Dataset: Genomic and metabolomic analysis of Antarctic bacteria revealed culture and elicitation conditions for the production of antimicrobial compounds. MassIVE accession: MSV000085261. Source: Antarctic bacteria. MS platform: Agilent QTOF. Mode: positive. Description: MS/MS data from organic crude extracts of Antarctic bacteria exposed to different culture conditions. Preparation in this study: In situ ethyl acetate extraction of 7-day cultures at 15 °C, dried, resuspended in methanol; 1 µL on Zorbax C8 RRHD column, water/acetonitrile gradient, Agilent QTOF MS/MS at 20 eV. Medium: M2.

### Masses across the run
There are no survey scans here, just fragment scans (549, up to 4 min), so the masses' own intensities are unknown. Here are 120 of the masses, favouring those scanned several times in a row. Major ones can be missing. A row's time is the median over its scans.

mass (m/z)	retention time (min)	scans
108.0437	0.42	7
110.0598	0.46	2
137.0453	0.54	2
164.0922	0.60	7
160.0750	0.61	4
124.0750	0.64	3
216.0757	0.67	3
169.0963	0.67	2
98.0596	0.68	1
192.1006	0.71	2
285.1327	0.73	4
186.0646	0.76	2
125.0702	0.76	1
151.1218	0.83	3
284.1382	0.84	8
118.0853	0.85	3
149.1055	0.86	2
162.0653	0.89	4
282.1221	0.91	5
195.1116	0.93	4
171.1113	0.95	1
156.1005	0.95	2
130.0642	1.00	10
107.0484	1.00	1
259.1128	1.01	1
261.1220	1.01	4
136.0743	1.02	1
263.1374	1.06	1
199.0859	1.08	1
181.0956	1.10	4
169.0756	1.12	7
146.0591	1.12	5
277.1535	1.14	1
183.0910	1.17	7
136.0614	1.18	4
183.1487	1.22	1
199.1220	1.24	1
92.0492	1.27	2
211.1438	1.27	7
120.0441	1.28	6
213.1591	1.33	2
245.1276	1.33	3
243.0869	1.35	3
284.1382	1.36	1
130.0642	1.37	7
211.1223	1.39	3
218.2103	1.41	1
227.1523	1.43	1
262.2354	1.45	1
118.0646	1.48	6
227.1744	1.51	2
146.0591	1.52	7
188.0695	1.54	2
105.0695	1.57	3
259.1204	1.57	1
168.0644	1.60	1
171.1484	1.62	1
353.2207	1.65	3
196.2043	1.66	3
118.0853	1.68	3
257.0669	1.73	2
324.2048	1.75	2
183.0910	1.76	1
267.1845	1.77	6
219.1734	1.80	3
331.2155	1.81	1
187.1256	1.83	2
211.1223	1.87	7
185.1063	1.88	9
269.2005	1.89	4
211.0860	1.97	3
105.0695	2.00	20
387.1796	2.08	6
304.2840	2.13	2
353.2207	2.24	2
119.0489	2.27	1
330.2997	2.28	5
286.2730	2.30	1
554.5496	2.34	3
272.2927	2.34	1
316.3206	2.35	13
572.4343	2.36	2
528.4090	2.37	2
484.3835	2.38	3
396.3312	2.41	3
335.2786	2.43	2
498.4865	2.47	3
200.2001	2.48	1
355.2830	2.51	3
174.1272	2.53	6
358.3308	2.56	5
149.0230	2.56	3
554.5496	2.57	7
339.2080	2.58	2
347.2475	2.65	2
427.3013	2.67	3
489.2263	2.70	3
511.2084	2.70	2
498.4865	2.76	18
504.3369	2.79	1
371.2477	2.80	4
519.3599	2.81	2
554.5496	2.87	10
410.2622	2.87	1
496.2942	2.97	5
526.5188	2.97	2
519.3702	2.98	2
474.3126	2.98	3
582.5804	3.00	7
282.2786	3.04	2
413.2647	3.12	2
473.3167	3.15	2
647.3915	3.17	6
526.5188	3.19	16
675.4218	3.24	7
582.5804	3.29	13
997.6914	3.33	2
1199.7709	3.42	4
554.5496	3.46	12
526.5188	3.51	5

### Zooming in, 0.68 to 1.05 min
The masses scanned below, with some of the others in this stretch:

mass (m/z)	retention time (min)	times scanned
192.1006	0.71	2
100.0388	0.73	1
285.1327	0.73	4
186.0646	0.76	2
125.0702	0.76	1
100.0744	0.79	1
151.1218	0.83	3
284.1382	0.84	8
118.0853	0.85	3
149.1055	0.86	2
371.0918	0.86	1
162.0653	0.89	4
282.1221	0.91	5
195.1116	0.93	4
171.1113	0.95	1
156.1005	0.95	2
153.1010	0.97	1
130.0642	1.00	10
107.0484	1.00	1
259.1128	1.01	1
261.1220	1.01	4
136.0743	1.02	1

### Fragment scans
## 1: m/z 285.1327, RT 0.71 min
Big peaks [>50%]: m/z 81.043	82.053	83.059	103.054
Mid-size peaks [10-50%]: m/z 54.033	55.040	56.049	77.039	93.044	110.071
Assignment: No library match. Formula candidates: C15H17N4O2+, score 0.38. Mass differences fit C8H13NO5 to 82.053. By mass alone: 103.054 C8H7+, 77.039 C6H5+, 56.049 C3H6N+, 54.033 C3H4N+.

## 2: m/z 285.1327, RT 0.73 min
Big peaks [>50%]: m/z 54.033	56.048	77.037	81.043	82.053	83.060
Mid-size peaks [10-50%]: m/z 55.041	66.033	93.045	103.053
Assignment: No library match. Formula candidates: C15H17N4O2+, score 0.60. If right, neutral C15H16N4O2, [M+H]+. Assuming C15H17N4O2+: assigned product ions: 103.053 C8H7+, 93.045 C5H5N2+, 83.060 C4H7N2+, 81.043 C4H5N2+, 77.037 C6H5+, 66.033 C4H4N+, 56.048 C3H6N+, 54.033 C3H4N+.

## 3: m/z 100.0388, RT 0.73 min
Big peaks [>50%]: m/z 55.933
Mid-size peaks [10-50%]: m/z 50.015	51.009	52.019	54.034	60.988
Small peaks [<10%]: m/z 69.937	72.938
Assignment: C4H6NO2+; most likely C4H5NO2 as [M+H]+. No structure assigned. Some main peaks are unassigned, so the spectrum may be mixed.

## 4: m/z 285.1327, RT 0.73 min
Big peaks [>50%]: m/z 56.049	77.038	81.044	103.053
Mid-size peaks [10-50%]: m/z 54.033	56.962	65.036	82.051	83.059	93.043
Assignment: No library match. Formula candidates: C15H17N4O2+, score 0.27. By mass alone: 56.049 C3H6N+, 54.033 C3H4N+.

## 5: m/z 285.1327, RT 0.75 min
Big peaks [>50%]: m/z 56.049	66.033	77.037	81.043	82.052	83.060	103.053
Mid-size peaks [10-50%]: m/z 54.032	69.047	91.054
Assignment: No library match. No confident formula. By mass alone: 91.054 C7H7+, 83.060 C4H7N2+, 56.049 C3H6N+. Commonly read as 91.054 (benzyl or tropylium), though other structures fit.

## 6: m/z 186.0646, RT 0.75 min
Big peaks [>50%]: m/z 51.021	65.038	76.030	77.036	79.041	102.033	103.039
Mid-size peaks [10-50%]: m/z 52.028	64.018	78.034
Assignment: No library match. No confident formula. By mass alone: 78.034 C5H4N+.

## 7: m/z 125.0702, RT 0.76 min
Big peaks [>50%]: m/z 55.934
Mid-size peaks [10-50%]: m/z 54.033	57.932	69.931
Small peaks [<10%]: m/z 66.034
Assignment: Ion formula probably C6H9N2O+. Some main peaks are unassigned, so the spectrum may be mixed.

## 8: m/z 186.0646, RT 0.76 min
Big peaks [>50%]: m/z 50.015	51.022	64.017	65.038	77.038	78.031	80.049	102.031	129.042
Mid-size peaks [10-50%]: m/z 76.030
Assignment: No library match. No confident formula.

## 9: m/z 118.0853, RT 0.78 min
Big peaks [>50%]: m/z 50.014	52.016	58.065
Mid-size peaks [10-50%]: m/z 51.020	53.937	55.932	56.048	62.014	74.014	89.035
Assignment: Ion formula probably C5H12NO2+. Confidence 0.67.
Peak formulas, by exact mass:
  58.065 C3H8N+ (C2H4O2 lost)
  52.016 C3H2N+

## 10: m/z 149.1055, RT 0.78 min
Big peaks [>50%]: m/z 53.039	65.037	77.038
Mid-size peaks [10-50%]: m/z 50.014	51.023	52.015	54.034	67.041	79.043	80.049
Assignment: Ion formula probably C9H13N2+. Confidence 0.55.
Peak formulas, by exact mass:
  80.049 C5H6N+ (C4H7N lost)
  77.038 C6H5+ (C3H8N2 lost)
  65.037 C5H5+ (C4H8N2 lost)
  54.034 C3H4N+ (C6H9N lost)
  53.039 C4H5+ (C5H8N2 lost)
  51.023 C4H3+ (C5H10N2 lost)

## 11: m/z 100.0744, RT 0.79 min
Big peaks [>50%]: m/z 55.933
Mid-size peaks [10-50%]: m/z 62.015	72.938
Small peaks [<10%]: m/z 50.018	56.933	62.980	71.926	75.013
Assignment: Ion formula probably C5H10NO+. Some main peaks are unassigned, so the spectrum may be mixed.

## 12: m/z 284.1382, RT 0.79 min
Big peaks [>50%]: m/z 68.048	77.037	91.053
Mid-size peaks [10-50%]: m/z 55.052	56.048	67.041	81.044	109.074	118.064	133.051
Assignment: C16H18N3O2+; most likely C16H17N3O2 as [M+H]+. No structure assigned. Confidence 0.77.
Peak formulas, by exact mass:
  118.064 C8H8N+
  109.074 C6H9N2+
  91.053 C7H7+
  81.044 C4H5N2+
  77.037 C6H5+
  68.048 C4H6N+
  56.048 C3H6N+

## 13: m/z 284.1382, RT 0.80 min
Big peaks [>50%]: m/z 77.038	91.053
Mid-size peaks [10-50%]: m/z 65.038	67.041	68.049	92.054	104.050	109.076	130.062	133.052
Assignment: C16H18N3O2+; most likely C16H17N3O2 as [M+H]+. No structure assigned. Confidence 0.78.
Peak formulas, by exact mass:
  130.062 C4H8N3O2+
  109.076 C6H9N2+
  104.050 C7H6N+
  91.053 C7H7+
  77.038 C6H5+
  68.049 C4H6N+
  65.038 C5H5+

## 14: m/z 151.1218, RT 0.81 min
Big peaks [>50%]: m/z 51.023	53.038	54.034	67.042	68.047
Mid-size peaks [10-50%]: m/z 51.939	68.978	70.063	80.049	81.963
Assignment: C9H15N2+; most likely C9H14N2 as [M+H]+. No structure assigned. Confidence 0.75.
Candidates for C9H14N2 [M+H]+, with the chance of each:
  C=CC=NN(CC=C)CC=C: 0.07
  3,4,5-trimethyl-1-prop-2-enylpyrazole, C=CCn1nc(C)c(C)c1C: 0.06
  3-[(2S)-pyrrolidin-2-yl]-1,2-dihydropyridine, C1=CNCC(C2CCCN2)=C1: 0.06
  N#CCCCCN1C=CCC1 (in silico): 0.03
  something else: 0.78
Peak formulas, by exact mass:
  80.049 C5H6N+ (C4H9N lost)
  54.034 C3H4N+ (C6H11N lost)
  53.038 C4H5+ (C5H10N2 lost)
  51.023 C4H3+

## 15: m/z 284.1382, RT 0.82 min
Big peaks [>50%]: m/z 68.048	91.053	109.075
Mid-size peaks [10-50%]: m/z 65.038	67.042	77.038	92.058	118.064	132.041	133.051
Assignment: C16H18N3O2+; most likely C16H17N3O2 as [M+H]+. No structure assigned. Confidence 0.78.
Peak formulas, by exact mass:
  118.064 C8H8N+
  109.075 C6H9N2+
  91.053 C7H7+
  77.038 C6H5+
  68.048 C4H6N+
  65.038 C5H5+

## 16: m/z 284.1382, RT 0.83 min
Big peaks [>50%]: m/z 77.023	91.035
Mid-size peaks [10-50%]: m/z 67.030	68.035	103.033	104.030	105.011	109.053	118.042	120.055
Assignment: The ion is C16H18N3O2+. A better scan would help confirm this. Some main peaks are unassigned, so the spectrum may be mixed.

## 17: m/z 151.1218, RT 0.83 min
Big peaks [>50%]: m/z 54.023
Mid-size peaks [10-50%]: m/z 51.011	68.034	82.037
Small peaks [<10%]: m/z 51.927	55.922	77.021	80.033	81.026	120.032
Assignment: The ion is C9H15N2+. A better scan would help confirm this. Some main peaks are unassigned, so the spectrum may be mixed.

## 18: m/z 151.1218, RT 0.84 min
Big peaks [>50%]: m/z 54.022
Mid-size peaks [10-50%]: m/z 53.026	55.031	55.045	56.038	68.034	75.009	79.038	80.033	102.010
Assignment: Ion formula probably C9H15N2+. A better scan would help confirm this. Some main peaks are unassigned, so the spectrum may be mixed.

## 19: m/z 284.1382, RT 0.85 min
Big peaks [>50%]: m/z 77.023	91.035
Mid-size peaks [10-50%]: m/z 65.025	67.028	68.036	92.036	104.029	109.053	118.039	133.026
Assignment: C16H18N3O2+; most likely C16H17N3O2 as [M+H]+. No structure assigned. A better scan would help confirm this. Confidence 0.75.
Peak formulas, by exact mass:
  118.039 C6H4N3+
  67.028 C3H3N2+

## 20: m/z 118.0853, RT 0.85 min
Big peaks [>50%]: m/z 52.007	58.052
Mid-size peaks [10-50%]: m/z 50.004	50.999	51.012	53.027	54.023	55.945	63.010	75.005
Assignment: Ion formula probably C5H12NO2+. A better scan would help confirm this. Some main peaks are unassigned, so the spectrum may be mixed.

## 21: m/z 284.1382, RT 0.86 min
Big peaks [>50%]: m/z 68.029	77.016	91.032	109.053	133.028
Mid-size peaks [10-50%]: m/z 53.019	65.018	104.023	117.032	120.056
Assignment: The ion is C16H18N3O2+. A better scan would help confirm this. Some main peaks are unassigned, so the spectrum may be mixed.

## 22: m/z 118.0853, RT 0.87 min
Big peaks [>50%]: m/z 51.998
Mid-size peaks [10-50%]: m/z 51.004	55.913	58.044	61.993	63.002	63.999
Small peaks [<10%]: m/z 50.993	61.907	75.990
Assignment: The ion is C5H12NO2+. Some main peaks are unassigned, so the spectrum may be mixed.

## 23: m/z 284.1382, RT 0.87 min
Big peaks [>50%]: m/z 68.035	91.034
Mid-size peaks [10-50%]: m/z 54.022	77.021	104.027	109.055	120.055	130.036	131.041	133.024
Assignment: The ion is C16H18N3O2+. A better scan would help confirm this. Some main peaks are unassigned, so the spectrum may be mixed.

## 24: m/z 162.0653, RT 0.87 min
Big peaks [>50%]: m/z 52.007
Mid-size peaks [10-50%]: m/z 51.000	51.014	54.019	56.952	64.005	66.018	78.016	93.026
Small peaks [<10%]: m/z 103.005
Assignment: C8H8N3O+; most likely C8H7N3O as [M+H]+. No structure assigned. A better scan would help confirm this. Confidence 0.81.

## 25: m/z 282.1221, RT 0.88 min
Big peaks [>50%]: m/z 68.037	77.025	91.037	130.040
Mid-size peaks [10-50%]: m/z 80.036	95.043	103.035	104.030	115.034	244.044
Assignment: The ion is C16H16N3O2+. A better scan would help confirm this. Some main peaks are unassigned, so the spectrum may be mixed.

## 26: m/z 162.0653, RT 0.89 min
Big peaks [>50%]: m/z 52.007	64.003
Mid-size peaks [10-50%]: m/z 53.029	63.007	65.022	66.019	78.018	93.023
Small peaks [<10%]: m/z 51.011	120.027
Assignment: The ion is C8H8N3O+. A better scan would help confirm this. Some main peaks are unassigned, so the spectrum may be mixed.

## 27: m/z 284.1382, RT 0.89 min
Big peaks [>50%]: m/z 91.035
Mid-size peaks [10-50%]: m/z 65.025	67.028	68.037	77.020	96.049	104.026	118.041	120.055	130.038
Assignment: Ion formula probably C16H18N3O2+. A better scan would help confirm this. Some main peaks are unassigned, so the spectrum may be mixed.

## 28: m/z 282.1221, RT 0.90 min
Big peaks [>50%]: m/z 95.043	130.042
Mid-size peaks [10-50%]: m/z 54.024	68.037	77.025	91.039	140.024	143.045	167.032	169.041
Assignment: The ion is C16H16N3O2+. A better scan would help confirm this. Some main peaks are unassigned, so the spectrum may be mixed.

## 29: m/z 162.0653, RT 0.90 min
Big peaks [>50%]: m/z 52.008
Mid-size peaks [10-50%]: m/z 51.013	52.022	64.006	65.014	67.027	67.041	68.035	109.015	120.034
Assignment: The ion is C8H8N3O+. A better scan would help confirm this. Some main peaks are unassigned, so the spectrum may be mixed.

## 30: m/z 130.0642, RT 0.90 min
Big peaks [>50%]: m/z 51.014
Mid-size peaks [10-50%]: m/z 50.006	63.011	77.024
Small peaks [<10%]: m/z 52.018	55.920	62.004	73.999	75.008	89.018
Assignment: Ion formula probably C9H8N+. Some main peaks are unassigned, so the spectrum may be mixed.

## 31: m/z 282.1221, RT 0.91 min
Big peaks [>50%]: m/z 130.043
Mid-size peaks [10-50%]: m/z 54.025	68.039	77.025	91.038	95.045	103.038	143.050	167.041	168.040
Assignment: The ion is C16H16N3O2+. A better scan would help confirm this. Some main peaks are unassigned, so the spectrum may be mixed.

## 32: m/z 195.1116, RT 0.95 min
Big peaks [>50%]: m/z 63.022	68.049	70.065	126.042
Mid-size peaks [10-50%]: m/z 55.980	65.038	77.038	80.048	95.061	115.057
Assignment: Ion formula probably C10H15N2O2+. Confidence 0.70.
Peak formulas, by exact mass:
  95.061 C5H7N2+
  80.048 C5H6N+
  77.038 C6H5+
  70.065 C4H8N+
  68.049 C4H6N+
  65.038 C5H5+
  63.022 C5H3+

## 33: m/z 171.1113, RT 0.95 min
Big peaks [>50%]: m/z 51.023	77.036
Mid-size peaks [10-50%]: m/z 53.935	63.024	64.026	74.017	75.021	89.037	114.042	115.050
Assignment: Ion formula probably C8H15N2O2+. A better scan would help confirm this.

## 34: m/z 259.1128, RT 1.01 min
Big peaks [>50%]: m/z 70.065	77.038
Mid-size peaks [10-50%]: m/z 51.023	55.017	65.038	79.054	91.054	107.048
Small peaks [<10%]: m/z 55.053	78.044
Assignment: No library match. Formula candidates: C7H19N2O8+, score 0.31. By mass alone: 79.054 C6H7+, 70.065 C4H8N+, 55.053 C4H7+, 55.017 C3H3O+, 51.023 C4H3+. Commonly read as 70.065 (proline immonium), though other structures fit.

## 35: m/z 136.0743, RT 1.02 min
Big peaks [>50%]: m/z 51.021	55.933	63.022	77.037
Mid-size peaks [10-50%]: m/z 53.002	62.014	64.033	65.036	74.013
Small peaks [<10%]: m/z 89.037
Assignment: The ion is C8H10NO+. Confidence 1.00.
Peak formulas, by exact mass:
  89.037 C7H5+ (CH5NO lost)
  77.037 C6H5+ (C2H5NO lost)
  63.022 C5H3+ (C3H7NO lost)
  53.002 C3HO+ (C5H9N lost)
  51.021 C4H3+ (C4H7NO lost)

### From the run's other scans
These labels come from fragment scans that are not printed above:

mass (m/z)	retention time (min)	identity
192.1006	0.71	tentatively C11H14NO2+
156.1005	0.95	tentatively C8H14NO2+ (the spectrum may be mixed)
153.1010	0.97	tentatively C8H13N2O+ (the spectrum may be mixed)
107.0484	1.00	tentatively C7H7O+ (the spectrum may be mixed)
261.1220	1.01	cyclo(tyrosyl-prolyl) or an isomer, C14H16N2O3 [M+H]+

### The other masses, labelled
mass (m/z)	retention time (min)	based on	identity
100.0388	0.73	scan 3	probably C4H5NO2 [M+H]+ (the spectrum may be mixed)
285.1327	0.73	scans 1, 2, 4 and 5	unlabelled
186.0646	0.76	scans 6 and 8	unlabelled
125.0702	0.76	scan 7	tentatively C6H9N2O+ (the spectrum may be mixed)
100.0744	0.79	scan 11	tentatively C5H10NO+ (the spectrum may be mixed)
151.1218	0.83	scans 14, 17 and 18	probably C9H14N2 [M+H]+
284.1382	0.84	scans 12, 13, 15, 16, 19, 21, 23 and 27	probably C16H17N3O2 [M+H]+
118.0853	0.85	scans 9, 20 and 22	tentatively C5H12NO2+
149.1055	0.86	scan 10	tentatively C9H13N2+
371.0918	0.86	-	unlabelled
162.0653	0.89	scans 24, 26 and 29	probably C8H7N3O [M+H]+
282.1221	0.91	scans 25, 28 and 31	probably C16H16N3O2+ (the spectrum may be mixed)
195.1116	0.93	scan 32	tentatively C10H15N2O2+
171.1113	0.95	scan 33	tentatively C8H15N2O2+
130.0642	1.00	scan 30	tentatively C9H8N+ (the spectrum may be mixed)
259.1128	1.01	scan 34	unlabelled
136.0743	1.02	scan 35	C8H10NO+